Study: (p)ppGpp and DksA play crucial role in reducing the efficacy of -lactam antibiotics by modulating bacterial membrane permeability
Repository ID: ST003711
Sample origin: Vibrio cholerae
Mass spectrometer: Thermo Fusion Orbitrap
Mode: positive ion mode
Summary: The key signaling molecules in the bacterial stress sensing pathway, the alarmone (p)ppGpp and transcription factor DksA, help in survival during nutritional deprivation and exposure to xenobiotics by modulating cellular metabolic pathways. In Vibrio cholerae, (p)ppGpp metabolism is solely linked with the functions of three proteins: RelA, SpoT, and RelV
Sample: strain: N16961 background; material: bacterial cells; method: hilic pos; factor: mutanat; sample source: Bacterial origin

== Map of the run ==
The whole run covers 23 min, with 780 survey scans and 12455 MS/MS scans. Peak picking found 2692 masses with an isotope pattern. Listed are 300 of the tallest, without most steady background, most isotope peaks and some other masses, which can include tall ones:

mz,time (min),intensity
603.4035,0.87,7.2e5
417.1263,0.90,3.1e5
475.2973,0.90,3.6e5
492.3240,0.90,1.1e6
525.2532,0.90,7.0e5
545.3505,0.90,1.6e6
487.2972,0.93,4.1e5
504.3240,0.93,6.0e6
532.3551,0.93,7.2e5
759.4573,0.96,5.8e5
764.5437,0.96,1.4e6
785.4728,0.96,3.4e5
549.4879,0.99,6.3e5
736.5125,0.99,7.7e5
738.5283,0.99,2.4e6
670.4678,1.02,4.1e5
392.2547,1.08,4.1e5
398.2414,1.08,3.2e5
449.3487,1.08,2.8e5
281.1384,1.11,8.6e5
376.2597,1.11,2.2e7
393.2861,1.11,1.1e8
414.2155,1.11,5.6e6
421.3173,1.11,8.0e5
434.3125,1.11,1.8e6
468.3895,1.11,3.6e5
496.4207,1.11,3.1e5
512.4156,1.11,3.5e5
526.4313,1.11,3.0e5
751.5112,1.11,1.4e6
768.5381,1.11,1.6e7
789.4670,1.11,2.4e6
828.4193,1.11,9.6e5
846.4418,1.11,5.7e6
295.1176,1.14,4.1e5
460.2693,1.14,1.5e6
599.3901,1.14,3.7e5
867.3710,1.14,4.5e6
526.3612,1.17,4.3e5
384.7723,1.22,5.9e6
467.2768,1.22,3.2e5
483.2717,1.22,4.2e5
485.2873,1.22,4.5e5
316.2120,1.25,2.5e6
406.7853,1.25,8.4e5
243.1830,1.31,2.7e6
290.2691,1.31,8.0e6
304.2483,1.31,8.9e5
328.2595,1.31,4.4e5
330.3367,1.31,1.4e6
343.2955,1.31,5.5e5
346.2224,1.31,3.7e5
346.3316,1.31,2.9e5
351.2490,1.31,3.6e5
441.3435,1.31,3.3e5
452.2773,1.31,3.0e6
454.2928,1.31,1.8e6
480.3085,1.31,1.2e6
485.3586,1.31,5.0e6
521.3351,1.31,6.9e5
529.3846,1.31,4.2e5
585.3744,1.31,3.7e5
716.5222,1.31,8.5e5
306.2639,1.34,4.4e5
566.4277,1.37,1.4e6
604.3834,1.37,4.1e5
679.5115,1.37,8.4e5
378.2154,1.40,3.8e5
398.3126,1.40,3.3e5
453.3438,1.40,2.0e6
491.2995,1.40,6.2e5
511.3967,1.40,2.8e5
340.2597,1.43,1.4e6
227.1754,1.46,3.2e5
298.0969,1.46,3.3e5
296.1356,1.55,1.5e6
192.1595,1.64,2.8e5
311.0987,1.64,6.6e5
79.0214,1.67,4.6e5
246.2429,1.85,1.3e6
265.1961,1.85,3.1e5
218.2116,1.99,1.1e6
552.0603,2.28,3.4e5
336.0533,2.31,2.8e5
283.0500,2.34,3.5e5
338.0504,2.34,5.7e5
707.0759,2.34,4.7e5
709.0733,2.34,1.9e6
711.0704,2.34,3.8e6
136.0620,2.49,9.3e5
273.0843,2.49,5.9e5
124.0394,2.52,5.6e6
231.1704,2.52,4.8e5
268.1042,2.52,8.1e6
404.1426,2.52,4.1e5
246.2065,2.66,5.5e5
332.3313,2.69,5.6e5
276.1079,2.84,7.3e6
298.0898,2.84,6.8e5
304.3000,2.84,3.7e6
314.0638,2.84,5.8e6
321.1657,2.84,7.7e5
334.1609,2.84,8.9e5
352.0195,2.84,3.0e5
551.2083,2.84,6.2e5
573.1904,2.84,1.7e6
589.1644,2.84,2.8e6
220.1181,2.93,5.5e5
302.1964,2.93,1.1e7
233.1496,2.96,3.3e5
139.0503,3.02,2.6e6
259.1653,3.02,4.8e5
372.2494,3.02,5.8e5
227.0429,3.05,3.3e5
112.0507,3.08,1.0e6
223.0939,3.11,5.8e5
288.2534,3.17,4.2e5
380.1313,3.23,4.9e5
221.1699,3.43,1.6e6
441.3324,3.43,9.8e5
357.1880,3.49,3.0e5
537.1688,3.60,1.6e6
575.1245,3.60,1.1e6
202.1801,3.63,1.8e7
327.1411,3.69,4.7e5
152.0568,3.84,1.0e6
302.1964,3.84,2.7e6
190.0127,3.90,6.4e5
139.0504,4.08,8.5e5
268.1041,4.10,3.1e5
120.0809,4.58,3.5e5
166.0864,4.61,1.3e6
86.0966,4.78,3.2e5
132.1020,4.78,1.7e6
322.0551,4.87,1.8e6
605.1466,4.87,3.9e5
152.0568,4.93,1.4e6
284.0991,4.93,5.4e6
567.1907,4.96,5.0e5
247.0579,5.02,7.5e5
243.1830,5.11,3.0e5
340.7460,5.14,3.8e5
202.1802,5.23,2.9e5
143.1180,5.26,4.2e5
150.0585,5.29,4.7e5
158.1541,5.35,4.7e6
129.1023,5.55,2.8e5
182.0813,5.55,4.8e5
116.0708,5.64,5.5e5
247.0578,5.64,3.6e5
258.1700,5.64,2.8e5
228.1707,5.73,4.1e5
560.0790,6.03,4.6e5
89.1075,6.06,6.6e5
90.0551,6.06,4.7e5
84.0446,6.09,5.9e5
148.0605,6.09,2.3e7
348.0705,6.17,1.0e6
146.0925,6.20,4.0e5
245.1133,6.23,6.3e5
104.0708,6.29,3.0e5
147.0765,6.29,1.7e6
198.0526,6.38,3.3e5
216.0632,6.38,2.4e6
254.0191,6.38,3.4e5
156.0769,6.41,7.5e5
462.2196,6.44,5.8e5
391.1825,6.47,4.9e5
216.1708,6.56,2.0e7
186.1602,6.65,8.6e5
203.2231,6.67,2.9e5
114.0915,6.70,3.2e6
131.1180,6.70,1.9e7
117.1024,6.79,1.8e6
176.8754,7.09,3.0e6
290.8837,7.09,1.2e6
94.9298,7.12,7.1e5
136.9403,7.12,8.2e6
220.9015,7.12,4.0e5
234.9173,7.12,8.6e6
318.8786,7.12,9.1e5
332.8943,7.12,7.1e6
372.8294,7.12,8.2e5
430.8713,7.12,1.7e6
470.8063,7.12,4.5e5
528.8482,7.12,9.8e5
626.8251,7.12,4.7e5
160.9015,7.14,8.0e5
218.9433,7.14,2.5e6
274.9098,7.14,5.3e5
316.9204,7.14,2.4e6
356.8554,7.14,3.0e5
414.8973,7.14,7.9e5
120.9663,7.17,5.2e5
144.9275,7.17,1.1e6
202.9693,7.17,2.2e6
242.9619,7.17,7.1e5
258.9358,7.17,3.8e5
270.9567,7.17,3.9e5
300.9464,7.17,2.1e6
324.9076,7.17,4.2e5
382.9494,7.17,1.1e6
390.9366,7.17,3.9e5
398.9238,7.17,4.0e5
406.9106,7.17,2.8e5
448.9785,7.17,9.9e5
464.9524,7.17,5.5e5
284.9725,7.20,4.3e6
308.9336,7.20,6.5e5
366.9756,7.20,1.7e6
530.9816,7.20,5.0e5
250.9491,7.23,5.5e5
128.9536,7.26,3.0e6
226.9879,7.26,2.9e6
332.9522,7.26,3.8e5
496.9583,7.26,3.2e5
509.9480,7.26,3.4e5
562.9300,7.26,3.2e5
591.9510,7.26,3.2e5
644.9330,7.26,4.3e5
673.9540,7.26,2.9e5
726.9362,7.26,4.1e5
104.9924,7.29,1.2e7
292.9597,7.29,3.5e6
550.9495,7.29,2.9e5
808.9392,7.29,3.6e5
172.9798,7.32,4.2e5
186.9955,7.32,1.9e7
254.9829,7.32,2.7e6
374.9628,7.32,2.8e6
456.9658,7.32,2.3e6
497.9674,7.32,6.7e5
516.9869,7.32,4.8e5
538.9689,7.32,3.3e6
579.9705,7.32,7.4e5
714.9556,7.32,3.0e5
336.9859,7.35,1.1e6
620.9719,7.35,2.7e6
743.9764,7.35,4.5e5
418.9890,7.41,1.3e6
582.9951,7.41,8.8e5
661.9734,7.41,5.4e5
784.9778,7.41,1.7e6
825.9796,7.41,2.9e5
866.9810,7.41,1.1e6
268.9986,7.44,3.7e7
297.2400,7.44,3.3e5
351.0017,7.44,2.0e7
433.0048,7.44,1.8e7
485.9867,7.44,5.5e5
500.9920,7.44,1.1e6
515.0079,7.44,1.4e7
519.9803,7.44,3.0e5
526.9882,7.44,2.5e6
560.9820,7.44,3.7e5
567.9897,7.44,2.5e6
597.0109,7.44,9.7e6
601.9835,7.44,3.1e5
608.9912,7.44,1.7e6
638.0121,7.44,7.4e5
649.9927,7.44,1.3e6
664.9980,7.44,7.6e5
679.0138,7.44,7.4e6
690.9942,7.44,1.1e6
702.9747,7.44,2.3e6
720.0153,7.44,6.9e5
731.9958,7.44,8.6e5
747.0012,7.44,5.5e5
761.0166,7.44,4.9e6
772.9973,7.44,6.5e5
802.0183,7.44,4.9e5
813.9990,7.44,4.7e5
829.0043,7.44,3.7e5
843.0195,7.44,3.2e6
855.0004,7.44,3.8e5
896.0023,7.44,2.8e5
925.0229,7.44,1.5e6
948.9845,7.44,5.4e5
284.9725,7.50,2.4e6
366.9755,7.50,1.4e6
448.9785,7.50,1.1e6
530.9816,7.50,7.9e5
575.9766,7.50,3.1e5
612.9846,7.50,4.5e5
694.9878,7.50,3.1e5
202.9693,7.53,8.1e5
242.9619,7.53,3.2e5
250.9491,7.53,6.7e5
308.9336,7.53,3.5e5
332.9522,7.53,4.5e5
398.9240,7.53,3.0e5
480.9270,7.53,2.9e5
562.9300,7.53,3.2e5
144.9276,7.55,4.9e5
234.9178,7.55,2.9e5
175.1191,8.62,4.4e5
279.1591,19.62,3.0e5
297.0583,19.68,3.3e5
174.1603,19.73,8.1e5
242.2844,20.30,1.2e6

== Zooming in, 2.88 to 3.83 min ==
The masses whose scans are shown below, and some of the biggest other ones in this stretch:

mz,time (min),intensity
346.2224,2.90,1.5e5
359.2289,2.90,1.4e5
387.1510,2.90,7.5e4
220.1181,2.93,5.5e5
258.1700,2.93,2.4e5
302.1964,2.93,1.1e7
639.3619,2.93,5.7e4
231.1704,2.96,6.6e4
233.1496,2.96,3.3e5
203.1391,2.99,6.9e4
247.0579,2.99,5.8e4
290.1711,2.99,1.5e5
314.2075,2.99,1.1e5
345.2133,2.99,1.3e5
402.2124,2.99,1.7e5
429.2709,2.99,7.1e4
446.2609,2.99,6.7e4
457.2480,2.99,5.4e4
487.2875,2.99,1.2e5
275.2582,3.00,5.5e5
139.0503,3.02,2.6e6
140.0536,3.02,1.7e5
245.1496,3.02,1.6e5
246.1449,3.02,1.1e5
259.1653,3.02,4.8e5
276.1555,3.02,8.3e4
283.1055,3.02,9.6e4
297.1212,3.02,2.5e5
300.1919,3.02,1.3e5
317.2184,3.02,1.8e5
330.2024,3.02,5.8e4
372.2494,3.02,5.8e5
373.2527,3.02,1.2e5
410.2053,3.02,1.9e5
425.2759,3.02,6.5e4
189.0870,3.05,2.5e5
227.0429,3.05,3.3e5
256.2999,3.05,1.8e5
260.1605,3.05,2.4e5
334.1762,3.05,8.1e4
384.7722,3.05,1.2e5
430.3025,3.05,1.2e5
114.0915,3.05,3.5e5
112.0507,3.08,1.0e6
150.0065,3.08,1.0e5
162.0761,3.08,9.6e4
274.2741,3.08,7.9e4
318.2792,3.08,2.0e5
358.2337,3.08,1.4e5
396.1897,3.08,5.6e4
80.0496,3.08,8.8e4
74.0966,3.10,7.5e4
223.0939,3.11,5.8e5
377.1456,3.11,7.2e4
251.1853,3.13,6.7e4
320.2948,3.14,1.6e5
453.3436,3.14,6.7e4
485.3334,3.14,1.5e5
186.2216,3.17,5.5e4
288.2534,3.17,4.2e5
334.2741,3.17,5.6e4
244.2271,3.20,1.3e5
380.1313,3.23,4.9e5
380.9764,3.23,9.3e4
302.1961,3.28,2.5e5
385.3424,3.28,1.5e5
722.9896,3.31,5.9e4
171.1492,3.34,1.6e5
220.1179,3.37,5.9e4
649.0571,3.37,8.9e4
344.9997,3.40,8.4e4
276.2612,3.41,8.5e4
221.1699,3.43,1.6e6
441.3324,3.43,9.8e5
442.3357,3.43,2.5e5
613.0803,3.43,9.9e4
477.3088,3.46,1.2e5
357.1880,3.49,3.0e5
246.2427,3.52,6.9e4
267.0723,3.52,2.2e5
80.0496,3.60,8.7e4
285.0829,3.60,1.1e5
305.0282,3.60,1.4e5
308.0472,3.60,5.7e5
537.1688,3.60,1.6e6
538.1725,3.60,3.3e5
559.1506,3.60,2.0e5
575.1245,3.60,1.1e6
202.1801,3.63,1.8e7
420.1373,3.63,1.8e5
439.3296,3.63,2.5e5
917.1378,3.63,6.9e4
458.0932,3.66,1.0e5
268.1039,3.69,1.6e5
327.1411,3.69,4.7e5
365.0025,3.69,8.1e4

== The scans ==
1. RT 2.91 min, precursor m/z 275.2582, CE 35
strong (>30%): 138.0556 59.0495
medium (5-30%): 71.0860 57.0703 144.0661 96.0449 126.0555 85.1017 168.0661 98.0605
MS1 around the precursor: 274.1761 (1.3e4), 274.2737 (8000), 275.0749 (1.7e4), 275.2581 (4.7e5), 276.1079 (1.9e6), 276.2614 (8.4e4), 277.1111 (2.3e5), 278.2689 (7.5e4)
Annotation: C16H35O3+; most likely C16H34O3 as [M+H]+. No structure assigned. Some main peaks are unassigned, so the spectrum may be mixed.

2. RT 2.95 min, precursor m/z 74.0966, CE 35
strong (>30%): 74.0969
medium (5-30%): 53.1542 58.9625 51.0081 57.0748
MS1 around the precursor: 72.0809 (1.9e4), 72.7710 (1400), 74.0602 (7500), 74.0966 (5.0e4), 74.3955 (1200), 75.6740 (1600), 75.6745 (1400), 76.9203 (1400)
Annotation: Composition C4H12N+; not identified further. May be an in-source fragment.

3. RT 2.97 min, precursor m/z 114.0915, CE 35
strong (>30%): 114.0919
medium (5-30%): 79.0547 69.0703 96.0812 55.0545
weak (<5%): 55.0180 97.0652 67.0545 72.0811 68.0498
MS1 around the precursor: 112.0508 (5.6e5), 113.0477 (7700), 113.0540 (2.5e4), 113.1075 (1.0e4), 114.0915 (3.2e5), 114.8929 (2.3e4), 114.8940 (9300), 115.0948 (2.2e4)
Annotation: Composition C6H12NO+; not identified further.
Fragment ions: m/z 55.0180 C3H3O+ (loss of C3H9N) | m/z 55.0545 C4H7+ (loss of C2H5NO) | m/z 67.0545 C5H7+ (loss of CH5NO) | m/z 68.0498 C4H6N+ (loss of C2H6O) | m/z 69.0703 C5H9+ (loss of CH3NO) | m/z 72.0811 C4H10N+ (loss of C2H2O) | m/z 79.0547 C6H7+ (loss of H2O + NH3) | m/z 96.0812 C6H10N+ (loss of H2O) | m/z 97.0652 C6H9O+ (loss of NH3) | m/z 114.0919 C6H12NO+ (precursor)

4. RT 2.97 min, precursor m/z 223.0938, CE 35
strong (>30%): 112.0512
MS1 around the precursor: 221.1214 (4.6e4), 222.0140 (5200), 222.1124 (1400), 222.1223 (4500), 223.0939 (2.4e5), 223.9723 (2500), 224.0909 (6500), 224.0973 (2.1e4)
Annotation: Composition C8H11N6O2+; not identified further. Likely class: Diazines.
Fragment ions: m/z 112.0512 C4H6N3O+ (loss of C4H5N3O)

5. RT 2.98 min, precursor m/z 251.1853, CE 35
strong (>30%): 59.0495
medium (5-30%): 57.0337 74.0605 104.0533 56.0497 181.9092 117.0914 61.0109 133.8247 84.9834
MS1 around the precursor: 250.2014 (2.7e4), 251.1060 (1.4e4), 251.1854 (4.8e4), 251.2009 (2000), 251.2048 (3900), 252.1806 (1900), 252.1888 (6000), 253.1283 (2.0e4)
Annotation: [M+H]+ of C12H26O5; best candidate, uncertain: Tetrapropylene glycol, CC(O)COC(C)COC(C)COC(C)CO. This scan alone may not settle the call.
Fragment ions: m/z 57.0337 C3H5O+ | m/z 59.0495 C3H7O+ (loss of C9H20O4) | m/z 117.0914 C6H13O2+ (loss of C6H14O3)
Possible structures for C12H26O5 [M+H]+ (probability): Tetrapropylene glycol, CC(O)COC(C)COC(C)COC(C)CO, p=0.51 | CC(O)COC(C)COCC(C)OCC(C)O, p=0.08 | CCC(O)OC(C)COCC(C)OC(O)CC, p=0.04 | 1-[2-[2-(2-hydroxypropoxy)propoxy]propoxy]propan-2-ol, CC(O)COCC(C)OCC(C)OCC(C)O, p=0.03 | other, p=0.34

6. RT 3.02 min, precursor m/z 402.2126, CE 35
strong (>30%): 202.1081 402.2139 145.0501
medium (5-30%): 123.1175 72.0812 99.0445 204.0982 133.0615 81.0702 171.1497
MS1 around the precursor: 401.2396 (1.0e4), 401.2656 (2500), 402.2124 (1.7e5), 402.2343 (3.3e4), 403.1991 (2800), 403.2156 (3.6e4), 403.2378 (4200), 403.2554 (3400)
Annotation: C19H32NO8+; most likely C19H31NO8 as [M+H]+. No structure assigned. Likely class: Carboxylic acids and derivatives.
Fragment ions: m/z 72.0812 C4H10N+ | m/z 81.0702 C6H9+ | m/z 99.0445 C5H7O2+ | m/z 123.1175 C9H15+ | m/z 145.0501 C6H9O4+ | m/z 202.1081 C9H16NO4+ | m/z 402.2139 C19H32NO8+ (precursor)
Possible structures for C19H31NO8 [M+H]+ (probability): CC1(C)CC(OC(=O)CCC(=O)O)CC(C)(C)N1CCOC(=O)CCC(=O)O (in silico), p=0.21 | other, p=0.79

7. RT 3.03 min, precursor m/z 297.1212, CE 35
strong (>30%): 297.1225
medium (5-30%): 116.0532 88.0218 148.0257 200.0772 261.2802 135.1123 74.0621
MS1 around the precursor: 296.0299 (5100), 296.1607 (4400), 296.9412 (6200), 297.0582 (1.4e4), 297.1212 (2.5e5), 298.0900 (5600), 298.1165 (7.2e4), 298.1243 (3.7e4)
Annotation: Composition C12H22KN2O4+; not identified further. This ion alone may not settle the call.

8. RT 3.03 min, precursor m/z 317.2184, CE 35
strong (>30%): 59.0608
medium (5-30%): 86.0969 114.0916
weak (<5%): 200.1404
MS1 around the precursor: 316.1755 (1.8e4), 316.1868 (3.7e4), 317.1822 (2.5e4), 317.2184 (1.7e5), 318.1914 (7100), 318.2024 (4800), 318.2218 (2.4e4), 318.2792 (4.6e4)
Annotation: Tentatively Ala-Pro-Ile, CCC(C)C(NC(=O)C1CCCN1C(=O)C(C)N)C(=O)O or a related isomer (C14H25N3O4, [M+NH4]+). This ion alone may not settle the call.
Fragment ions: m/z 59.0608 C2H7N2+ | m/z 86.0969 C5H12N+ | m/z 114.0916 C6H12NO+ | m/z 200.1404 C9H18N3O2+ (loss of C5H11NO2)

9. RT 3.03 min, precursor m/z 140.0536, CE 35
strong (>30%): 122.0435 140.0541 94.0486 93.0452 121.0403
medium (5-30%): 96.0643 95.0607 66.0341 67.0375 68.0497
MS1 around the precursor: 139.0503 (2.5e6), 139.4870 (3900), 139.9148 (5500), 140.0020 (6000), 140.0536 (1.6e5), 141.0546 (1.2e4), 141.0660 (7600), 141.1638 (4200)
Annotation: Composition C6H7N2O2+; not identified further. What was isolated is the M+1 isotope of that ion.

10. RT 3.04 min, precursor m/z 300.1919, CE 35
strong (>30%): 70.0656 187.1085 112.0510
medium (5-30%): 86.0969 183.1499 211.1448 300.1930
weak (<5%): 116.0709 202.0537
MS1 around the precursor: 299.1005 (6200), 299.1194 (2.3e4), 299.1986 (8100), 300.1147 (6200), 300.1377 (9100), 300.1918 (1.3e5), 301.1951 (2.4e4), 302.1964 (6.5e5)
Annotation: C14H26N3O4+; most likely C14H25N3O4 as [M+H]+. No structure assigned.
Fragment ions: m/z 70.0656 C4H8N+ | m/z 86.0969 C5H12N+ | m/z 112.0510 C4H6N3O+ (loss of C10H20O3) | m/z 116.0709 C5H10NO2+ (loss of C9H16N2O2) | m/z 183.1499 C10H19N2O+ (loss of C4H7NO3) | m/z 187.1085 C8H15N2O3+ (loss of C6H11NO) | m/z 211.1448 C11H19N2O2+ (loss of C3H7NO2) | m/z 300.1930 C14H26N3O4+ (precursor)
Possible structures for C14H25N3O4 [M+H]+ (probability): Ile-Pro-Ala, CCC(C)C(N)C(=O)N1CCCC1C(=O)NC(C)C(=O)O, p=0.16 | Leu-Pro-Ala, CC(C)CC(N)C(=O)N1CCCC1C(=O)NC(C)C(=O)O, p=0.11 | other, p=0.73

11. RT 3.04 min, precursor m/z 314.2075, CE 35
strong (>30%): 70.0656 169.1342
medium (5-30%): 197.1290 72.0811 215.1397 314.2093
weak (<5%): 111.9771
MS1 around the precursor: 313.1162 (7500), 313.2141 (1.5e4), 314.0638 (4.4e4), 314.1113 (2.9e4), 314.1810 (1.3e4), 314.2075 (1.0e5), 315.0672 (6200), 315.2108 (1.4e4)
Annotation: Likely Pro-Val-Val, CC(C)C(NC(=O)C(NC(=O)C1CCCN1)C(C)C)C(=O)O or a close isomer (C15H27N3O4, [M+H]+).
Fragment ions: m/z 70.0656 C4H8N+ | m/z 72.0811 C4H10N+ | m/z 169.1342 C9H17N2O+ (loss of C6H11NO3) | m/z 197.1290 C10H17N2O2+ (loss of C5H11NO2) | m/z 215.1397 C10H19N2O3+ (loss of C5H9NO) | m/z 314.2093 C15H28N3O4+ (precursor)

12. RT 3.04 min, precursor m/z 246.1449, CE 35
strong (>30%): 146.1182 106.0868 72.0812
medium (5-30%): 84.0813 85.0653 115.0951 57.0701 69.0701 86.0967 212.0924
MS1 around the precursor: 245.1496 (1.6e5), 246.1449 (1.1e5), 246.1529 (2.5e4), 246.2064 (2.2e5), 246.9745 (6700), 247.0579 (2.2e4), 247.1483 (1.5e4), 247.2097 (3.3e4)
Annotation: C10H20N3O4+; most likely C10H19N3O4 as [M+H]+. No structure assigned. The spectrum may be mixed.
Fragment ions: m/z 57.0701 C4H9+ (loss of C6H11N3O4) | m/z 69.0701 C5H9+ (loss of C5H11N3O4) | m/z 72.0812 C4H10N+ (loss of C6H10N2O4) | m/z 84.0813 C5H10N+ (loss of C5H10N2O4) | m/z 85.0653 C5H9O+ (loss of C5H11N3O3) | m/z 86.0967 C5H12N+ (loss of C5H8N2O4) | m/z 106.0868 C4H12NO2+ (loss of C6H8N2O2) | m/z 146.1182 C7H16NO2+ (loss of C3H4N2O2)

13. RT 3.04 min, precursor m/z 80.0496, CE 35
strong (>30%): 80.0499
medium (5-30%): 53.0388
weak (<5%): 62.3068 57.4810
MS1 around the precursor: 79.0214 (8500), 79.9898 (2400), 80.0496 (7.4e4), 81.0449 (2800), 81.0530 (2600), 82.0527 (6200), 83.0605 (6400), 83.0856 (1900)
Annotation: Composition C5H6N+; not identified further. This scan alone may not settle the call.
Fragment ions: m/z 53.0388 C4H5+ (loss of HCN) | m/z 80.0499 C5H6N+ (precursor)

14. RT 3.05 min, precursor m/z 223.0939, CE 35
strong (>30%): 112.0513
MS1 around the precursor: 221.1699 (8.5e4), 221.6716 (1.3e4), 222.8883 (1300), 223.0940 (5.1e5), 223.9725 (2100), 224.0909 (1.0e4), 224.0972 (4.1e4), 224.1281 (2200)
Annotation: Composition C8H11N6O2+; not identified further. Likely class: Diazines.
Fragment ions: m/z 112.0513 C4H6N3O+ (loss of C4H5N3O)

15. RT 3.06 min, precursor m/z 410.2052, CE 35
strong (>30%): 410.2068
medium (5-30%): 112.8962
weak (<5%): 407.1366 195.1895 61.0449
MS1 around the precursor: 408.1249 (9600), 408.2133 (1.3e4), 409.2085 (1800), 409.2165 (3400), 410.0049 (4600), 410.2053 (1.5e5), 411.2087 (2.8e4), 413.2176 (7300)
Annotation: Tentative composition C18H33KN3O5+. This ion alone may not settle the call.

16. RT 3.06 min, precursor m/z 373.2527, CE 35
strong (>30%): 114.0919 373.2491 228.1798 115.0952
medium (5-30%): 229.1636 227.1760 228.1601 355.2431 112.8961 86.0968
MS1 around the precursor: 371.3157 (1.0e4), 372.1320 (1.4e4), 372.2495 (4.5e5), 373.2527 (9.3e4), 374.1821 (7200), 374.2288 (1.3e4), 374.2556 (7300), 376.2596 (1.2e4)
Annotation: Tentative composition C18H34N3O5+. What was isolated is the M+1 isotope of that ion.

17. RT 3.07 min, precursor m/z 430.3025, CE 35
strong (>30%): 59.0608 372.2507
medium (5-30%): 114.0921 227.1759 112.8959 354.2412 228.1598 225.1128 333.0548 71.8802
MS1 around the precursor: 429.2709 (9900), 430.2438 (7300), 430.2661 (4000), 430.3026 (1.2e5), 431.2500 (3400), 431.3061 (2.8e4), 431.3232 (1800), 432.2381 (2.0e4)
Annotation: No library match. Formula: undetermined.

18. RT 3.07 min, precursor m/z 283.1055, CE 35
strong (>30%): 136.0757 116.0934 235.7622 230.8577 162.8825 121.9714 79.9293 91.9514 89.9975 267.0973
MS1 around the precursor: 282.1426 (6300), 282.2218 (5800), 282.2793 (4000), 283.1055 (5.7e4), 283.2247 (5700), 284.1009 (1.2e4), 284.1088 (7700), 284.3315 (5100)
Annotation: Composition C11H20KN2O4+; not identified further. This ion alone may not settle the call. Some main peaks are unassigned, so the spectrum may be mixed.

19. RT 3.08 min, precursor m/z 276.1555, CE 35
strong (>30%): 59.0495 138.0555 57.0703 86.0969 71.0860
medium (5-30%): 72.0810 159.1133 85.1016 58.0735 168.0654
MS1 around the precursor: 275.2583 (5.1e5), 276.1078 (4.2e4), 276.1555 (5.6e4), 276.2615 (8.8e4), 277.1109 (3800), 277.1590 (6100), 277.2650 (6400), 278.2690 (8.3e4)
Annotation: Tentative composition C11H22N3O5+. This spectrum alone may not be enough to confirm it. The spectrum may be mixed.
Fragment ions: m/z 57.0703 C4H9+ | m/z 59.0495 C3H7O+ | m/z 71.0860 C5H11+ | m/z 72.0810 C4H10N+ | m/z 85.1016 C6H13+ (loss of C5H9N3O5) | m/z 86.0969 C5H12N+ (loss of C6H10N2O5) | m/z 138.0555 C7H8NO2+ | m/z 159.1133 C7H15N2O2+ (loss of C4H7NO3) | m/z 168.0654 C8H10NO3+
Possible structures for C11H21N3O5 [M+H]+ (probability): Gly-Ser-Leu, CC(C)CC(NC(=O)C(CO)NC(=O)CN)C(=O)O, p=0.29 | Gly-Ser-Ile, CCC(C)C(NC(=O)C(CO)NC(=O)CN)C(=O)O, p=0.04 | other, p=0.67

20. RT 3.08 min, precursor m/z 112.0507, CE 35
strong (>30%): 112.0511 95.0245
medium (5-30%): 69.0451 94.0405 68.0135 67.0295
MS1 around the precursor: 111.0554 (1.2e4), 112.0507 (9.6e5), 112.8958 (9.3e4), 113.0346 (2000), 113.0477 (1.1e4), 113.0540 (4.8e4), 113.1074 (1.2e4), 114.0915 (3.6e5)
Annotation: Elutes with scan 4, whose fragments include this mass, so it may be a piece formed before the scan. Going by this scan only: Neutral formula C4H5N3O ([M+H]+); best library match Cytosine, SMILES c1cc(=N)[nH]c(O)n1.
Fragment ions: m/z 67.0295 C3H3N2+ (loss of CH3NO) | m/z 68.0135 C3H2NO+ (loss of CH4N2) | m/z 69.0451 C3H5N2+ (loss of HNCO) | m/z 94.0405 C4H4N3+ (loss of H2O) | m/z 95.0245 C4H3N2O+ (loss of NH3) | m/z 112.0511 C4H6N3O+ (precursor)

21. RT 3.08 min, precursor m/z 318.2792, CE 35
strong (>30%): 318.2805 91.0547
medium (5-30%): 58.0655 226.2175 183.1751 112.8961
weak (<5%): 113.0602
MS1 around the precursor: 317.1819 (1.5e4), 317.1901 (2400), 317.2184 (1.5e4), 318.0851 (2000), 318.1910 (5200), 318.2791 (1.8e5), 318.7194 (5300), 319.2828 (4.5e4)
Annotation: C21H36NO+; most likely C21H36NO as [M]+. No structure assigned. Likely class: Benzene and substituted derivatives.
Fragment ions: m/z 58.0655 C3H8N+ | m/z 91.0547 C7H7+ | m/z 183.1751 C12H23O+ (loss of C9H13N) | m/z 226.2175 C14H28NO+ (loss of C7H8) | m/z 318.2805 C21H36NO+ (precursor)
Possible structures for C21H36NO [M]+ (probability): CC(=O)CCCCCCCCCC[N+](C)(C)Cc1ccccc1 (in silico), p=0.07 | CCCCCCCCCC(=O)CC[N+](C)(C)Cc1ccccc1 (in silico), p=0.04 | other, p=0.89

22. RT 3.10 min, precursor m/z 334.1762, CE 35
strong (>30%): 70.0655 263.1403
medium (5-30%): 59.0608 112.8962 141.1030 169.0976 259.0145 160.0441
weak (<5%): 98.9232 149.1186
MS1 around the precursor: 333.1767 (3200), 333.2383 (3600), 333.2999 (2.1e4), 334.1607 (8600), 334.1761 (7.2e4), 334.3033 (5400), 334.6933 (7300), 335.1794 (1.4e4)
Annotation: Likely Ala-Pro-Phe, CC(N)C(=O)N1CCCC1C(=O)NC(Cc1ccccc1)C(=O)O or a close isomer (C17H23N3O4, [M+H]+).
Fragment ions: m/z 59.0608 C2H7N2+ | m/z 70.0655 C4H8N+ | m/z 141.1030 C7H13N2O+ (loss of C10H11NO3) | m/z 149.1186 C7H17O3+ (loss of C10H7N3O) | m/z 169.0976 C8H13N2O2+ (loss of C9H11NO2) | m/z 263.1403 C14H19N2O3+ (loss of C3H5NO)

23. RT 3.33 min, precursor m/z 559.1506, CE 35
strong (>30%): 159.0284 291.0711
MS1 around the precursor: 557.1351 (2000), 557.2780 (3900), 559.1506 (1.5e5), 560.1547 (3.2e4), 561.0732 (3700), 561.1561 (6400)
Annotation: Tentative composition C20H24N8NaO10+. This ion alone may not settle the call.
Fragment ions: m/z 159.0284 C5H4N4NaO+

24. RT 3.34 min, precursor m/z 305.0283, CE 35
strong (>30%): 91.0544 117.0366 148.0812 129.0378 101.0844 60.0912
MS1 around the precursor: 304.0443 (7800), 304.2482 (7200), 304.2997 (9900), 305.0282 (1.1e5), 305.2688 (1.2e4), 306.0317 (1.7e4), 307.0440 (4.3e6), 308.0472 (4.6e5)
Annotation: Composition C10H10KN4O5+; not identified further. This ion alone may not settle the call. Some main peaks are unassigned, so the spectrum may be mixed.

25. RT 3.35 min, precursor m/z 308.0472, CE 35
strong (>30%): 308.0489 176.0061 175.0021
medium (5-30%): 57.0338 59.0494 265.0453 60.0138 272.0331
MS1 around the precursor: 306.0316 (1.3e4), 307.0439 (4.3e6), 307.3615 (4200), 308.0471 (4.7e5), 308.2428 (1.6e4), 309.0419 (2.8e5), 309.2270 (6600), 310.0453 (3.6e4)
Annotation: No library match. Formula: undetermined. Precursor loses C5H8O4 to 176.0061.

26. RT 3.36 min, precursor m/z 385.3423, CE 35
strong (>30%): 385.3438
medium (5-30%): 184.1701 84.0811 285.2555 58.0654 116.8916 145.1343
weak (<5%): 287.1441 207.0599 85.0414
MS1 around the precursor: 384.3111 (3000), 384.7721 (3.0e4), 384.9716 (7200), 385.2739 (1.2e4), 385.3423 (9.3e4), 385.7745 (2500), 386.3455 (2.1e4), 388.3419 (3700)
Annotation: Tentative composition C22H45N2O3+.
Fragment ions: m/z 58.0654 C3H8N+ | m/z 84.0811 C5H10N+ | m/z 145.1343 C7H17N2O+ | m/z 184.1701 C11H22NO+ | m/z 285.2555 C16H33N2O2+ (loss of C6H12O) | m/z 385.3438 C22H45N2O3+ (precursor)
Possible structures for C22H44N2O3 [M+H]+ (probability): CCCOCC(C)CN1CCCC1C1CC(C)N(CC(O)COCCC)C1, p=0.14 | other, p=0.86

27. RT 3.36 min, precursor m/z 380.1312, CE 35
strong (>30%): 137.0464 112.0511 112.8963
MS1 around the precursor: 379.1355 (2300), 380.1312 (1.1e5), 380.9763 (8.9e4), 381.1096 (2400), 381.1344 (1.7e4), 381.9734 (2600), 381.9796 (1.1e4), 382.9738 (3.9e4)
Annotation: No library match. Formula: undetermined.

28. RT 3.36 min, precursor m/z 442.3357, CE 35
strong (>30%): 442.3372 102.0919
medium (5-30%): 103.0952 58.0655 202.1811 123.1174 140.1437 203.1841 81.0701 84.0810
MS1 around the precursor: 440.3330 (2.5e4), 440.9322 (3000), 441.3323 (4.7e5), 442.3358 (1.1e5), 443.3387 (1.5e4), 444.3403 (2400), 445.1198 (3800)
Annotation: C24H45N2O5+; most likely C24H44N2O5 as [M+H]+. No structure assigned. What was isolated is the M+1 isotope of that ion.

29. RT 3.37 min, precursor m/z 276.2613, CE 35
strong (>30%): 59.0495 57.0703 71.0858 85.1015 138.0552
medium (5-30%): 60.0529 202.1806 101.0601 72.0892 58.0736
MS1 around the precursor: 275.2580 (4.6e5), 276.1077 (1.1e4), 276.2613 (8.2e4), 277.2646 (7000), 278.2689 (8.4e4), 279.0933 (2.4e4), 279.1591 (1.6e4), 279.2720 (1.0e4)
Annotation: C16H35O3+; most likely C16H34O3 as [M+H]+. No structure assigned. What was isolated is the M+1 isotope of that ion.

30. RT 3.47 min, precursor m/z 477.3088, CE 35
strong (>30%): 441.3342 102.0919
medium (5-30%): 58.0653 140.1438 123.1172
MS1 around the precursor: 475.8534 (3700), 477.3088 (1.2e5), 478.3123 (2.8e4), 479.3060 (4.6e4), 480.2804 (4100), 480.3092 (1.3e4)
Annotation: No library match. Ranked ion formulas (unconfirmed): C24H46ClN2O5+, score 0.16. Precursor loses HCl to 441.3342.

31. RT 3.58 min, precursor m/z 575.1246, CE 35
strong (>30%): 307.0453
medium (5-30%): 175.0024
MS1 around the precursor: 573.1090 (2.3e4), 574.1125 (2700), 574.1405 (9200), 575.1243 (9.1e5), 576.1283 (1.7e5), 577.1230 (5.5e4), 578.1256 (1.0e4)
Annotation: This mass peaks at the same time as that of scan 23, and the two masses fit one molecule, C20H24N8O10, as [M+Na]+ there and [M+K]+ here. That would make the ion C20H24KN8O10+.
Fragment ions: m/z 175.0024 C5H4KN4O+

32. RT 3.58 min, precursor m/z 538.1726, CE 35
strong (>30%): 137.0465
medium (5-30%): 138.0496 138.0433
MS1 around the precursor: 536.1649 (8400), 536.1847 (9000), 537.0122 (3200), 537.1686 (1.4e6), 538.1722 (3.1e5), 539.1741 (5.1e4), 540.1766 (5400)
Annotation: Composition C20H25N8O10+; not identified further. What was isolated is the M+1 isotope of that ion.

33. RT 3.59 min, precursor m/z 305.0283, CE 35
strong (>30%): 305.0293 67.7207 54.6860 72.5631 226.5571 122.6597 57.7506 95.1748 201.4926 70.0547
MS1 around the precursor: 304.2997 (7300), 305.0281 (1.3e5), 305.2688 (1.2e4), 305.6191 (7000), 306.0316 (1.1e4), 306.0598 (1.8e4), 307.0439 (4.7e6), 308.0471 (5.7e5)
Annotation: Composition C10H10KN4O5+; not identified further. This ion alone may not settle the call. Some main peaks are unassigned, so the spectrum may be mixed.

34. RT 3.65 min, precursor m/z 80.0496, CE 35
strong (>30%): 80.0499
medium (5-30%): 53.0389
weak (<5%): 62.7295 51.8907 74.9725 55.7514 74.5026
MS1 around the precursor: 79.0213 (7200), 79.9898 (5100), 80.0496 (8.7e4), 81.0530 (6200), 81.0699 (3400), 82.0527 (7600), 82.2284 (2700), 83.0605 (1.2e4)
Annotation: Composition C5H6N+; not identified further. This scan alone may not settle the call.
Fragment ions: m/z 53.0389 C4H5+ (loss of HCN) | m/z 80.0499 C5H6N+ (precursor)

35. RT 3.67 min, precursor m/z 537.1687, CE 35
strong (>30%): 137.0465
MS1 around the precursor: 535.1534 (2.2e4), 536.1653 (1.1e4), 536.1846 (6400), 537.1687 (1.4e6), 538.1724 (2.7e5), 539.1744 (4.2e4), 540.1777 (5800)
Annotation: This mass peaks at the same time as that of scan 23, and the two masses fit one molecule, C20H24N8O10, as [M+Na]+ there and [M+H]+ here. So this ion is probably C20H25N8O10+.
Fragment ions: m/z 137.0465 C5H5N4O+

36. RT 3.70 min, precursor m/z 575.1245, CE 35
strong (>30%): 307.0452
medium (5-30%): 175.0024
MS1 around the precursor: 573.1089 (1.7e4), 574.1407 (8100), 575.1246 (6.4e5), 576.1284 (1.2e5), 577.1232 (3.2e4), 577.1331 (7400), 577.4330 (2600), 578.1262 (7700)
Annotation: This mass peaks at the same time as that of scan 23, and the two masses fit one molecule, C20H24N8O10, as [M+Na]+ there and [M+K]+ here. So this ion is probably C20H24KN8O10+.
Fragment ions: m/z 175.0024 C5H4KN4O+

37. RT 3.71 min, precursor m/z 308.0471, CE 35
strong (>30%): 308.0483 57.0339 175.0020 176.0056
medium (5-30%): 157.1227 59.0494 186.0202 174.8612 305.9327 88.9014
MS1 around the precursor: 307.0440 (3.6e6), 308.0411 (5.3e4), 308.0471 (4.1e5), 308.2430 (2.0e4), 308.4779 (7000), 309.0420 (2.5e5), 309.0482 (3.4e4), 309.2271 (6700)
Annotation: Tentatively Inosine, O=c1nc[nH]c2c1ncn2C1OC(CO)C(O)C1O or a related isomer (C10H12N4O5, [M+K]+). What was isolated is the M+1 isotope of that ion.

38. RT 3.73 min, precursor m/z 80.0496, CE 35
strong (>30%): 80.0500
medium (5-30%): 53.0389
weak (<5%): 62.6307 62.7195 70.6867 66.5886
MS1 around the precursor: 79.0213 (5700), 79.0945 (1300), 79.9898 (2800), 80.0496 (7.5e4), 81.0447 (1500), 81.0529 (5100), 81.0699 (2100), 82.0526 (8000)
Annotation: Composition C5H6N+; not identified further. This scan alone may not settle the call.
Fragment ions: m/z 53.0389 C4H5+ (loss of HCN) | m/z 80.0500 C5H6N+ (precursor)

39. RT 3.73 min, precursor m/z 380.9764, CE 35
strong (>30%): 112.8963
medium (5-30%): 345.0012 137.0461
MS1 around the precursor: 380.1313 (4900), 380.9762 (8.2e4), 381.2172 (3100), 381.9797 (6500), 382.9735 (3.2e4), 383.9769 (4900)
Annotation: Likely inorganic or metal-containing ion. This scan alone may not settle the call.

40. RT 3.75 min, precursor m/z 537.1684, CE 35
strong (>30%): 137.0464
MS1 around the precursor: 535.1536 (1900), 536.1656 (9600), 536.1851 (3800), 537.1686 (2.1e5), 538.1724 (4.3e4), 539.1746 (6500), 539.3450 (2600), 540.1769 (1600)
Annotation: This mass peaks at the same time as that of scan 23, and the two masses fit one molecule, C20H24N8O10, as [M+Na]+ there and [M+H]+ here. The ion is then C20H25N8O10+.
Fragment ions: m/z 137.0464 C5H5N4O+

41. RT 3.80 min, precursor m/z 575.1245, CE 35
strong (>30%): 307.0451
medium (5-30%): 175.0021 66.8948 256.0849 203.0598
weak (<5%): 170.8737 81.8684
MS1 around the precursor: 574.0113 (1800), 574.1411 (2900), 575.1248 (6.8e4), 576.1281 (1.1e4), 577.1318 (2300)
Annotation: This mass peaks at the same time as that of scan 23, and the two masses fit one molecule, C20H24N8O10, as [M+Na]+ there and [M+K]+ here. The ion is then C20H24KN8O10+.
Fragment ions: m/z 203.0598 C9H12KN2O+

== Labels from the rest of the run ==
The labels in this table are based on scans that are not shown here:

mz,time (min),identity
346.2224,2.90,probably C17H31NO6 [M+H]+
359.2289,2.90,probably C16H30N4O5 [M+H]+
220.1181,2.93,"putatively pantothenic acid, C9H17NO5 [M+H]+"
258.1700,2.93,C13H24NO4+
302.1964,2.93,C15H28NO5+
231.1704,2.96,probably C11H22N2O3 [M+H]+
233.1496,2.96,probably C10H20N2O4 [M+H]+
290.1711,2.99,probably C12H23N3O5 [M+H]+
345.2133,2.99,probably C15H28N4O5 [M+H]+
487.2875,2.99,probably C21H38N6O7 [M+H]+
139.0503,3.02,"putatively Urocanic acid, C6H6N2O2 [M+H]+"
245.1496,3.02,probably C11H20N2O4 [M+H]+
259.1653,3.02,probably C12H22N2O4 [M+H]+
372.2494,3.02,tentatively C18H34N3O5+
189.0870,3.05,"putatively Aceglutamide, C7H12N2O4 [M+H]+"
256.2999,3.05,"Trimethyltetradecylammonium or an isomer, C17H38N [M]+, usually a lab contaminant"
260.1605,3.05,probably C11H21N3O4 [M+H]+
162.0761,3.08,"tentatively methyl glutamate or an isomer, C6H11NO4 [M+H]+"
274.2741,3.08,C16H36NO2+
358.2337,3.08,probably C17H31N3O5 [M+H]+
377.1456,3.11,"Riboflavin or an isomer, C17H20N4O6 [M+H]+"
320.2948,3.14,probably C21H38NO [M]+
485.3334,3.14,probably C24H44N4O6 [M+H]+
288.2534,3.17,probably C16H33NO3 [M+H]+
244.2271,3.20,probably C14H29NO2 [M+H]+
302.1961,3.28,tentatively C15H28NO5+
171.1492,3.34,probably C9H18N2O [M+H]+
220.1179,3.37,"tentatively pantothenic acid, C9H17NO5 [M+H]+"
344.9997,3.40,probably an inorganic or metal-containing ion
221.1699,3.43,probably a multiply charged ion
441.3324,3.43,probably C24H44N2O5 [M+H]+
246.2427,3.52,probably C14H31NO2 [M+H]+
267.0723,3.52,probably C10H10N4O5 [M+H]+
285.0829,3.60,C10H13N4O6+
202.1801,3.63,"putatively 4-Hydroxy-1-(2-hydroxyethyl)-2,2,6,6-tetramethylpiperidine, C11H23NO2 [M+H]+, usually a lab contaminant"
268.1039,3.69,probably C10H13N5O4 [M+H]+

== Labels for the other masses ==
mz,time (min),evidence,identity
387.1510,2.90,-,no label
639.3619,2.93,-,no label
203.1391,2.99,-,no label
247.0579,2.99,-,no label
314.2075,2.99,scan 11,"likely Pro-Val-Val or an isomer, C15H27N3O4 [M+H]+"
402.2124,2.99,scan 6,probably C19H31NO8 [M+H]+
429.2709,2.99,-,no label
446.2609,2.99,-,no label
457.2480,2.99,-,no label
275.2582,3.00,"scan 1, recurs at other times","probably C16H34O3 [M+H]+ (the spectrum may be mixed) (perhaps background, or a peak's tail)"
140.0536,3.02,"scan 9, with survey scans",probably an isotope peak of 139.0503
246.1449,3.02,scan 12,probably C10H19N3O4 [M+H]+ (the spectrum may be mixed)
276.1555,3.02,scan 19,tentatively C11H22N3O5+ (the spectrum may be mixed)
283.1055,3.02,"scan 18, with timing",probably [M+K]+ of the molecule that gives 245.1496 (C11H20N2O4)
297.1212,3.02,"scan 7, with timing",probably [M+K]+ of the molecule that gives 259.1653 (C12H22N2O4)
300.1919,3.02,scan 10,probably C14H25N3O4 [M+H]+
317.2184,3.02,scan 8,"tentatively Ala-Pro-Ile or an isomer, C14H25N3O4 [M+NH4]+"
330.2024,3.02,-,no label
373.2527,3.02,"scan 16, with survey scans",probably an isotope peak of 372.2494
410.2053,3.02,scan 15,tentatively C18H33KN3O5+
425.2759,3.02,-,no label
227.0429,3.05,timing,probably [M+K]+ of the molecule that gives 189.0870 (putatively Aceglutamide)
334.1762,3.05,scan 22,"likely Ala-Pro-Phe or an isomer, C17H23N3O4 [M+H]+"
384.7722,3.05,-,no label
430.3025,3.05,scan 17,no label
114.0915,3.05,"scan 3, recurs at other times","C6H12NO+ (perhaps background, or a peak's tail)"
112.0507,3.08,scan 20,"putatively Cytosine, C4H5N3O [M+H]+"
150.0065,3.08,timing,probably [M+K]+ of the molecule that gives 112.0507 (putatively Cytosine)
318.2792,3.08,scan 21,probably C21H36NO [M]+
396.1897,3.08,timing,probably [M+K]+ of the molecule that gives 358.2337 (C17H31N3O5)
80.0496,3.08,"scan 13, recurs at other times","probably C5H6N+ (perhaps background, or a peak's tail)"
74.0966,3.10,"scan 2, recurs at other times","probably C4H12N+ (perhaps background, or a peak's tail)"
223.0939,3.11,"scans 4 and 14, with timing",probably [2M+H]+ of the molecule that gives 112.0507 (putatively Cytosine)
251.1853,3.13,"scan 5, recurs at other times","tentatively Tetrapropylene glycol, C12H26O5 [M+H]+, usually a lab contaminant (perhaps background, or a peak's tail)"
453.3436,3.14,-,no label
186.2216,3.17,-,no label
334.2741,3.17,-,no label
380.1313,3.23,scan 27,no label
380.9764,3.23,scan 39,probably an inorganic or metal-containing ion
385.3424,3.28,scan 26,tentatively C22H45N2O3+
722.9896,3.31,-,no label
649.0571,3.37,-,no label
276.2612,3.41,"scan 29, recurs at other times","perhaps an isotope peak of C16H35O3+ (perhaps background, or a peak's tail)"
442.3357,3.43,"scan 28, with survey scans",probably an isotope peak of 441.3324
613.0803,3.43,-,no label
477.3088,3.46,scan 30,no label
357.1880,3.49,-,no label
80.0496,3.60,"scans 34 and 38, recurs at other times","probably C5H6N+ (perhaps background, or a peak's tail)"
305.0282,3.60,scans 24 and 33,probably C10H10KN4O5+ (the spectrum may be mixed)
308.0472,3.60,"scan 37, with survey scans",probably an isotope peak of 307.0440
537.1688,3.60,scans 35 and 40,"C20H25N8O10+, which with 559.1506 and 575.1245 fits [M+H]+ of C20H24N8O10"
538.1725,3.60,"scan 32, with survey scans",probably an isotope peak of 537.1688
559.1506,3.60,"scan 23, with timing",probably [M+Na]+ of the molecule that gives 537.1688 (C20H24N8O10)
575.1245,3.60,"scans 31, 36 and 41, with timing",probably [M+K]+ of the molecule that gives 537.1688 (C20H24N8O10)
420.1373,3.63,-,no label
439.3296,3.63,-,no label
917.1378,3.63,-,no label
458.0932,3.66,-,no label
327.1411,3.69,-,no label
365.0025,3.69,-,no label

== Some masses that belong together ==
- At 3.02 min, 2 masses probably come from one molecule, C12H22N2O4: 259.1653 [M+H]+ and 297.1212 [M+K]+.
- At 3.02 min, 2 masses probably come from one molecule, C11H20N2O4: 245.1496 [M+H]+ and 283.1055 [M+K]+.
- At 3.05 min, 2 masses probably come from one molecule, putatively Aceglutamide (C7H12N2O4): 189.0870 [M+H]+ and 227.0429 [M+K]+.
- At 3.08 min, 3 masses probably come from one molecule, putatively Cytosine (C4H5N3O): 112.0507 [M+H]+, 150.0065 [M+K]+ and 223.0939 [2M+H]+.
- At 3.08 min, 2 masses probably come from one molecule, C17H31N3O5: 358.2337 [M+H]+ and 396.1897 [M+K]+.
- At 3.60 min, 3 masses probably come from one molecule, C20H24N8O10: 537.1688 [M+H]+, 559.1506 [M+Na]+ and 575.1245 [M+K]+.